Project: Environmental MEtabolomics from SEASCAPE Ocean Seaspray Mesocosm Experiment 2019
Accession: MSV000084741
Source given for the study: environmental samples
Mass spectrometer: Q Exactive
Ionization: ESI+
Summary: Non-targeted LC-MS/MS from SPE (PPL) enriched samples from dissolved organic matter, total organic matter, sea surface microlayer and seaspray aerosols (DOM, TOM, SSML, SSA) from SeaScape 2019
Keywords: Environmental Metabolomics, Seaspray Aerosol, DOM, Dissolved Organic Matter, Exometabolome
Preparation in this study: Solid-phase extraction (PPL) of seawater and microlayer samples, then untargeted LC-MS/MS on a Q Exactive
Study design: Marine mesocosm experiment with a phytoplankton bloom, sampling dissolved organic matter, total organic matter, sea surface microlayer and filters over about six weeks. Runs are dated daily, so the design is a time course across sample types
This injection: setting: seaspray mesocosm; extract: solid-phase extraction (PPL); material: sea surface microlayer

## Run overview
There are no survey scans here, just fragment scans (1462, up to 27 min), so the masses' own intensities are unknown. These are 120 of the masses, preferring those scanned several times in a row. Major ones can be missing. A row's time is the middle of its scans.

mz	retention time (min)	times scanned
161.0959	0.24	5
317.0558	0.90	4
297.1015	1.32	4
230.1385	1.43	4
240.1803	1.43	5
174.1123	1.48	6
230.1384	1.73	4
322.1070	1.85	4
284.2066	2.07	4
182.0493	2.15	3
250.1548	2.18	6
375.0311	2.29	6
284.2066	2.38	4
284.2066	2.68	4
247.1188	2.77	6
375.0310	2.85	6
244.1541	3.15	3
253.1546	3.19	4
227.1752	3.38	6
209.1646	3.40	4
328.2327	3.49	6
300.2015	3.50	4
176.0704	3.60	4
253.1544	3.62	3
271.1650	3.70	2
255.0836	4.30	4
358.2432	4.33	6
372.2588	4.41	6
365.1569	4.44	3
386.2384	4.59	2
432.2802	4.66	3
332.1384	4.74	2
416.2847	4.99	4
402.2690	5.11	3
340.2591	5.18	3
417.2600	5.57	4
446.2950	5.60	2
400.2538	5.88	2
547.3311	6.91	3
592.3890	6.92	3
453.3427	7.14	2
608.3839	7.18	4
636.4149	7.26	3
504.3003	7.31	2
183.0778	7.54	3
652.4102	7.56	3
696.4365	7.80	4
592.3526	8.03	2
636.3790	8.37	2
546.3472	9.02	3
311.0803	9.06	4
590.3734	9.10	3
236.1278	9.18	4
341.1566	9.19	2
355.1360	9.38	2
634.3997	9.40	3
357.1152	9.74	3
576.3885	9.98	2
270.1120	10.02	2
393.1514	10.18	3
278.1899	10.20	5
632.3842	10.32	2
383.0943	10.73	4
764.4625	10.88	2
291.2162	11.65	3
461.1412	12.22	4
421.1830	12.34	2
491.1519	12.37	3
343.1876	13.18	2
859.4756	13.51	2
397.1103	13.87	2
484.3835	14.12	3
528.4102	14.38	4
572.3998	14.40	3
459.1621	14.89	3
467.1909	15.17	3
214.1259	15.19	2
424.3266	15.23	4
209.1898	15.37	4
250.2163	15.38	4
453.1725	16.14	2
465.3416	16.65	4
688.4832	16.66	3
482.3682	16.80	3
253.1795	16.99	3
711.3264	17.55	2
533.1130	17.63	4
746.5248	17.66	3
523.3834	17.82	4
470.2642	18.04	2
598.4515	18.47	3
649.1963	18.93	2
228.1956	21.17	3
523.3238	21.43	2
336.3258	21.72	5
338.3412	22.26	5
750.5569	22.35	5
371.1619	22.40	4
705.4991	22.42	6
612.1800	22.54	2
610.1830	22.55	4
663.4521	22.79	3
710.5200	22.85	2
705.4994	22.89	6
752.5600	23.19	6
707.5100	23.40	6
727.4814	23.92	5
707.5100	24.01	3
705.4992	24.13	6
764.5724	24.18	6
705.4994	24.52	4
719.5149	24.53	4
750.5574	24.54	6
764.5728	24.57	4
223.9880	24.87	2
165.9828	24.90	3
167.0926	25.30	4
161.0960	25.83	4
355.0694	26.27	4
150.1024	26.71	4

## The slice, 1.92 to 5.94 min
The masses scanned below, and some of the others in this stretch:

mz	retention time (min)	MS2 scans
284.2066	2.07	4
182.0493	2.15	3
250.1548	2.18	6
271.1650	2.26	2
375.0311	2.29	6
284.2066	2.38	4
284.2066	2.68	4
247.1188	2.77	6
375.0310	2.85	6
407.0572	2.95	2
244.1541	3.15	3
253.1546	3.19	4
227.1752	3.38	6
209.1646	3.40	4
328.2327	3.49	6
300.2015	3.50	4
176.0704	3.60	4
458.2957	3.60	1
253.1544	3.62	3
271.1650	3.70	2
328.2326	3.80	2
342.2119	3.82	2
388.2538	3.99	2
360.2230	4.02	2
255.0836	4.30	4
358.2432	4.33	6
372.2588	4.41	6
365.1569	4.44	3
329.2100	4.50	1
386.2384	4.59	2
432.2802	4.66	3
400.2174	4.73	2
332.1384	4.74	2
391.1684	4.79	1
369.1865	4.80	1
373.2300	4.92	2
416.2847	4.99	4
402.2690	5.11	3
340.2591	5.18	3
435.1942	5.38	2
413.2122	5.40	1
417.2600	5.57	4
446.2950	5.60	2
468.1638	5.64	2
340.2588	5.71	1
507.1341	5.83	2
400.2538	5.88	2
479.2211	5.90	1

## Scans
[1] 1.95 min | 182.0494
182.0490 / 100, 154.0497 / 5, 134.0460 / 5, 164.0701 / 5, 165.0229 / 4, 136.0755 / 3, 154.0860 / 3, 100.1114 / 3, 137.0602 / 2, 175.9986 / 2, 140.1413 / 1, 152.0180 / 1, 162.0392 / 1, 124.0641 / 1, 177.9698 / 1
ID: The ion is C6H8N5S+.

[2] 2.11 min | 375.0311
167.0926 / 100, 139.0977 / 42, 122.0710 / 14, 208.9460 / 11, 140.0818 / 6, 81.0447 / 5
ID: By mass alone: 167.0926 C7H11N4O+, 140.0818 C6H10N3O+, 139.0977 C6H11N4+, 122.0710 C6H8N3+.

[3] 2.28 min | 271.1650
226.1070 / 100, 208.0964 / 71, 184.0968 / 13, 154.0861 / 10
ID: Ion C13H23N2O4+, likely [M+H]+ of C13H22N2O4; structure open.
Fragment ions:
  154.0861: C8H12NO2+
  184.0968: C9H14NO3+ loss of C4H9NO
  208.0964: C11H14NO3+
  226.1070: C11H16NO4+ loss of C2H7N

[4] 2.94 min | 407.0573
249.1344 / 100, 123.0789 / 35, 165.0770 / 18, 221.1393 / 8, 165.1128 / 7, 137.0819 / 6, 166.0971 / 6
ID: By mass alone: 166.0971 C8H12N3O+, 165.1128 C8H13N4+, 137.0819 C6H9N4+.

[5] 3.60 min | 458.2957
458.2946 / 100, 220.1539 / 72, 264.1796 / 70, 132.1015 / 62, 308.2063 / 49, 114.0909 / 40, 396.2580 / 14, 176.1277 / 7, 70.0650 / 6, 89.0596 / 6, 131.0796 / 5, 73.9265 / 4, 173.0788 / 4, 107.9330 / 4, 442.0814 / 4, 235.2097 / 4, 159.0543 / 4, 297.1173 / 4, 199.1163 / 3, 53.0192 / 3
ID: Ion C20H44NO10+, likely [M+H]+ of C20H43NO10; structure open.
Fragment ions:
  70.0650: C4H8N+
  89.0596: C4H9O2+
  114.0909: C6H12NO+
  132.1015: C6H14NO2+
  176.1277: C8H18NO3+
  220.1539: C10H22NO4+
  264.1796: C12H26NO5+
  308.2063: C14H30NO6+
  396.2580: C18H38NO8+ loss of C2H6O2
  458.2946: precursor
Structure candidates for C20H43NO10 [M+H]+, most likely first:
  OCCOCCOCCOCCNCCOCCOCCOCCOCCOCCO (22%)
  OCCOCCOCCOCCN(CCOCCOCCO)CCOCCOCCO (in silico) (3%)
  OCCOCCOCCOCCN(CCOCCO)CCOCCOCCOCCO (in silico) (3%)
  none of these (72%)

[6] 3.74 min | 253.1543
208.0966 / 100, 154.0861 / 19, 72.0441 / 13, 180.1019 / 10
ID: Ion C13H21N2O3+, likely [M+H]+ of C13H20N2O3; structure open.
Fragment ions:
  72.0441: C3H6NO+
  154.0861: C8H12NO2+ loss of C5H9NO
  180.1019: C10H14NO2+ loss of C3H7NO
  208.0966: C11H14NO3+ loss of C2H7N
Structure candidates for C13H20N2O3 [M+H]+, most likely first:
  COc1ccc(OC(=O)N(C)C)c(CN(C)C)c1 (6%)
  COc1ccc(CN(C)C)c(OC(=O)N(C)C)c1 (4%)
  none of these (90%)

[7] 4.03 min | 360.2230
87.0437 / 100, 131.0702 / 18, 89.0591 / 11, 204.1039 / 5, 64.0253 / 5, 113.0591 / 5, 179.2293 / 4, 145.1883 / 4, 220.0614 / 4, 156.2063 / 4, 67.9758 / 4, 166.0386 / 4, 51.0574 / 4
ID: By mass alone: 131.0702 C6H11O3+, 89.0591 C4H9O2+, 87.0437 C4H7O2+.

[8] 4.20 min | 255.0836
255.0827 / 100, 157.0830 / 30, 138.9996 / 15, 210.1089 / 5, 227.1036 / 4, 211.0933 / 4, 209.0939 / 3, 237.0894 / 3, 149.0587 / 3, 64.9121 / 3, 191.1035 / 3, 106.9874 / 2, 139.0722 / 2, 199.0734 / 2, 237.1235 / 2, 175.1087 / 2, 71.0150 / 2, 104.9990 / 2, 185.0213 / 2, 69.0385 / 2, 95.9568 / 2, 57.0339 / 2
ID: Ion C10H16NaO6+, likely [M+Na]+ of C10H16O6; structure open.
Fragment ions:
  57.0339: C3H5O+
  138.9996: C4H4NaO4+
  139.0722: C6H12NaO2+
  149.0587: C9H9O2+
  157.0830: C6H14NaO3+ loss of C4H2O3
  211.0933: C9H16NaO4+ loss of CO2
  255.0827: precursor

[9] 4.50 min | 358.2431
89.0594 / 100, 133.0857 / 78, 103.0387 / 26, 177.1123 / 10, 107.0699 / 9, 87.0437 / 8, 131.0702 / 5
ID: Ion C15H36NO8+, likely [M+NH4]+ of C15H32O8; structure open.
Fragment ions:
  87.0437: C4H7O2+
  89.0594: C4H9O2+
  103.0387: C4H7O3+
  107.0699: C4H11O3+
  131.0702: C6H11O3+
  133.0857: C6H13O3+
  177.1123: C8H17O4+

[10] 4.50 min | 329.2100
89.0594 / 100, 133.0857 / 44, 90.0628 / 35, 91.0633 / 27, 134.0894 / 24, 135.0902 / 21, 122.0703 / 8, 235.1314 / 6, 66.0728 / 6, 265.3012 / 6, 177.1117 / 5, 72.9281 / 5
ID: By mass alone: 133.0857 C6H13O3+, 89.0594 C4H9O2+. Commonly read as 133.0857 (polyethylene glycol unit), 89.0594 (polyethylene glycol unit), though other structures fit.

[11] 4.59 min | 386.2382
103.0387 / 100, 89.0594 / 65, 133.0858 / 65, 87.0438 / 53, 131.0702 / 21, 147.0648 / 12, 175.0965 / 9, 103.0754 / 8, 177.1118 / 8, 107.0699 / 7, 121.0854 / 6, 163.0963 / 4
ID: Ion C16H36NO9+, likely [M+NH4]+ of C16H32O9; structure open.
Fragment ions:
  87.0438: C4H7O2+
  89.0594: C4H9O2+
  103.0387: C4H7O3+
  103.0754: C5H11O2+
  107.0699: C4H11O3+
  121.0854: C5H13O3+
  131.0702: C6H11O3+
  133.0858: C6H13O3+
  147.0648: C6H11O4+
  163.0963: C7H15O4+
  175.0965: C8H15O4+
  177.1118: C8H17O4+
Structure candidates for C16H32O9 [M+NH4]+, most likely first:
  CCOC(=O)COCCOCCOCCOCCOCCOCCO (47%)
  COC(=O)CCOCCOCCOCCOCCOCCOCCO (4%)
  OCCOCCOCCOC=COCCOCCOCCOCCO (in silico) (3%)
  none of these (46%)

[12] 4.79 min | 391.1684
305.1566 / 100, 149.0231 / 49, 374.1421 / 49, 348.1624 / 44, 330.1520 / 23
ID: Losses from the precursor: NH3 to 374.1421, HNCO to 348.1624. Candidate ion formulas, none certain: C20H27N2O4S+, score 0.88. If C20H27N2O4S+: assigned product ions: 374.1421 C20H24NO4S+, 348.1624 C19H26NO3S+, 330.1520 C19H24NO2S+, 305.1566 C18H25O2S+, 149.0231 C8H5O3+.

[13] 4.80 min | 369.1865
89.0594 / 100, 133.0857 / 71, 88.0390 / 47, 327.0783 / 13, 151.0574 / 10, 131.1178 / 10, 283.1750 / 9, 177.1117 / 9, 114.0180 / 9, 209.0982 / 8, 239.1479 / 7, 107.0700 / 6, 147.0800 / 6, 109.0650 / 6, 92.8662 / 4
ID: Ion C14H29N2O9+, likely [M+H]+ of C14H28N2O9; structure open.
Fragment ions:
  88.0390: C3H6NO2+
  89.0594: C4H9O2+
  107.0700: C4H11O3+
  109.0650: C7H9O+
  114.0180: C4H4NO3+
  131.1178: C6H15N2O+
  133.0857: C6H13O3+
  147.0800: C10H11O+
  177.1117: C8H17O4+
  239.1479: C10H23O6+
  283.1750: C12H27O7+ loss of C2H2N2O2
Structure candidates for C14H28N2O9 [M+H]+, most likely first:
  NC(=O)NC(=O)OCCOCCOCCOCCOCCOCCO (in silico) (21%)
  none of these (79%)

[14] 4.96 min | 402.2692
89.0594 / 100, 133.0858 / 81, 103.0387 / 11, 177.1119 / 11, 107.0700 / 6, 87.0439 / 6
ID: Ion C17H40NO9+, likely [M+NH4]+ of C17H36O9; structure open. Class: Organooxygen compounds.
Fragment ions:
  87.0439: C4H7O2+
  89.0594: C4H9O2+
  103.0387: C4H7O3+
  107.0700: C4H11O3+
  133.0858: C6H13O3+
  177.1119: C8H17O4+
Structure candidates for C17H36O9 [M+NH4]+, most likely first:
  COCCOCCOCCOCCOCCOCCOCCOCCO (23%)
  OCCOCCOCCOCCCOCCOCCOCCOCCO (in silico) (6%)
  OCCOCCOCCCOCCOCCOCCOCCOCCO (in silico) (3%)
  none of these (68%)

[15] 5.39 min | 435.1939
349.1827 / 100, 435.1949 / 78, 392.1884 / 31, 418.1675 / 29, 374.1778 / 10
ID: Level 4: C22H31N2O5S+.
Fragment ions:
  349.1827: C20H29O3S+ loss of C2H2N2O2
  374.1778: C21H28NO3S+ loss of CH3NO2
  392.1884: C21H30NO4S+ loss of HNCO
  418.1675: C22H28NO5S+ loss of NH3
  435.1949: precursor

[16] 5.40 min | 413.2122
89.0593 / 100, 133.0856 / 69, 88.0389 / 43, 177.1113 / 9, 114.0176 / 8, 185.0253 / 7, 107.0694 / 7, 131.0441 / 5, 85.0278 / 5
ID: Ion formula probably C16H33N2O10+.
Fragment ions:
  85.0278: C4H5O2+
  88.0389: C3H6NO2+
  89.0593: C4H9O2+
  107.0694: C4H11O3+
  114.0176: C4H4NO3+
  131.0441: C4H7N2O3+
  133.0856: C6H13O3+
  177.1113: C8H17O4+
Structure candidates for C16H32N2O10 [M+H]+, most likely first:
  NC(=O)NC(=O)OCCOCCOCCOCCOCCOCCOCCO (in silico) (16%)
  none of these (84%)

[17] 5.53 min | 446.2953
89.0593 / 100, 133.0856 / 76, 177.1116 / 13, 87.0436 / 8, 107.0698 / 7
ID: Ion C19H44NO10+, likely [M+NH4]+ of C19H40O10; structure open. Class: Organooxygen compounds.
Fragment ions:
  87.0436: C4H7O2+
  89.0593: C4H9O2+
  107.0698: C4H11O3+
  133.0856: C6H13O3+
  177.1116: C8H17O4+
Structure candidates for C19H40O10 [M+NH4]+, most likely first:
  CC(O)COCCOCCOCCOCCOCCOCCOCCOCCO (27%)
  CC(CO)OCCOCCOCCOCCOCCOCCOCCOCCO (in silico) (9%)
  nonaethylene glycol monomethyl ether, COCCOCCOCCOCCOCCOCCOCCOCCOCCO (7%)
  OCCCOCCOCCOCCOCCOCCOCCOCCOCCO (in silico) (4%)
  none of these (53%)

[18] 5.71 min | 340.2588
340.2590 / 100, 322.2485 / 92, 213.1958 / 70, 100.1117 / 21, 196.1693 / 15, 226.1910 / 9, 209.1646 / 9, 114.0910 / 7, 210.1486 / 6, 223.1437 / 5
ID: Ion C18H34N3O3+, likely [M+H]+ of C18H33N3O3; structure open.
Fragment ions:
  100.1117: C6H14N+
  114.0910: C6H12NO+
  196.1693: C12H22NO+
  209.1646: C12H21N2O+
  210.1486: C12H20NO2+
  213.1958: C12H25N2O+
  223.1437: C12H19N2O2+
  226.1910: C12H24N3O+
  322.2485: C18H32N3O2+ loss of H2O
  340.2590: precursor
Structure candidates for C18H33N3O3 [M+H]+, most likely first:
  O=C1CCCCCNC(=O)CCCCC(=O)NCCCCCCN1 (in silico) (17%)
  O=C1CCCCCNC(=O)CCCCCNC(=O)CCCCCN1 (12%)
  none of these (71%)

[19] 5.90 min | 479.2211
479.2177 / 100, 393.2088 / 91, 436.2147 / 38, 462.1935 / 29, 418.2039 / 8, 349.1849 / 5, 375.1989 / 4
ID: Losses from the precursor: NH3 to 462.1935, HNCO to 436.2147. Candidate ion formulas, none certain: C24H35N2O6S+, score 0.33.

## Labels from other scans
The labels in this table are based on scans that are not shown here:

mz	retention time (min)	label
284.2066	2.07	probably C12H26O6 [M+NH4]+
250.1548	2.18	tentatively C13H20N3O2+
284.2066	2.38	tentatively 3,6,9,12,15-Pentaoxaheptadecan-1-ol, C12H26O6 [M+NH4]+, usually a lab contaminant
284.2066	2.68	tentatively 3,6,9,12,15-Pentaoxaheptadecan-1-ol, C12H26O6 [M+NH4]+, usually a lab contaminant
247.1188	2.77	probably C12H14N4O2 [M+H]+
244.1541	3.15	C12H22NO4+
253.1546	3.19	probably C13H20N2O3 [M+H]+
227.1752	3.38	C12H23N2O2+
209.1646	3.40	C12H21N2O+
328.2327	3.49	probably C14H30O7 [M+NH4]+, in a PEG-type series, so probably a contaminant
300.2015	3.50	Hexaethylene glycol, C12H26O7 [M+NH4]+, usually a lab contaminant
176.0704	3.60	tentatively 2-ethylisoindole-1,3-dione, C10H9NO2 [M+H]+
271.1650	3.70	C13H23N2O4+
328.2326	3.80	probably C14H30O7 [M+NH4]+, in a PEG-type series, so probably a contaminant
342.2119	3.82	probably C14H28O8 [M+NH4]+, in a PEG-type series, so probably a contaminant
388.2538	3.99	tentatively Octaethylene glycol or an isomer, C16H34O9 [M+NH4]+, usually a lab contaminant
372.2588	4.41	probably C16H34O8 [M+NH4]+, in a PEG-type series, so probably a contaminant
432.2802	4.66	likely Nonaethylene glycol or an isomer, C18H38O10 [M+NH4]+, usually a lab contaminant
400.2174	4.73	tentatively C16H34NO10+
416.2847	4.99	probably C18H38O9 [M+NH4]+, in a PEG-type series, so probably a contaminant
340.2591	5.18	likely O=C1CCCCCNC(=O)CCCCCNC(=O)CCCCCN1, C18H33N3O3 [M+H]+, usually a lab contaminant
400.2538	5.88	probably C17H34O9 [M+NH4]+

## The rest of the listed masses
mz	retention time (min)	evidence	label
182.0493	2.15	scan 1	probably C6H8N5S+
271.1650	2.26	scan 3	probably C13H22N2O4 [M+H]+
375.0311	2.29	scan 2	no label
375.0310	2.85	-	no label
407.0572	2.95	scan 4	no label
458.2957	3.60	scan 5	probably C20H43NO10 [M+H]+
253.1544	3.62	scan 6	probably C13H20N2O3 [M+H]+
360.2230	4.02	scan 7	no label
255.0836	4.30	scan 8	probably C10H16O6 [M+Na]+
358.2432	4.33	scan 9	probably C15H32O8 [M+NH4]+
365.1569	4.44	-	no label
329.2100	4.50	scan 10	no label
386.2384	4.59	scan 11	probably C16H32O9 [M+NH4]+, in a PEG-type series, so probably a contaminant
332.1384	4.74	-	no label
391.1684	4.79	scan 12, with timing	probably [M+Na]+ of the molecule that gives 369.1865 (C14H28N2O9)
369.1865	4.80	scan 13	probably C14H28N2O9 [M+H]+
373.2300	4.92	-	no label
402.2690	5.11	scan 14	probably C17H36O9 [M+NH4]+
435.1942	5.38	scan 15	C22H31N2O5S+
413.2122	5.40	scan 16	tentatively C16H33N2O10+
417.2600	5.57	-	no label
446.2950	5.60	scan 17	probably C19H40O10 [M+NH4]+
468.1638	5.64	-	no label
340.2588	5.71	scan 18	probably C18H33N3O3 [M+H]+
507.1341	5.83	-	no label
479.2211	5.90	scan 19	no label

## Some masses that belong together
- At 4.80 min, 2 masses probably come from one molecule, C14H28N2O9: 369.1865 [M+H]+ and 391.1684 [M+Na]+.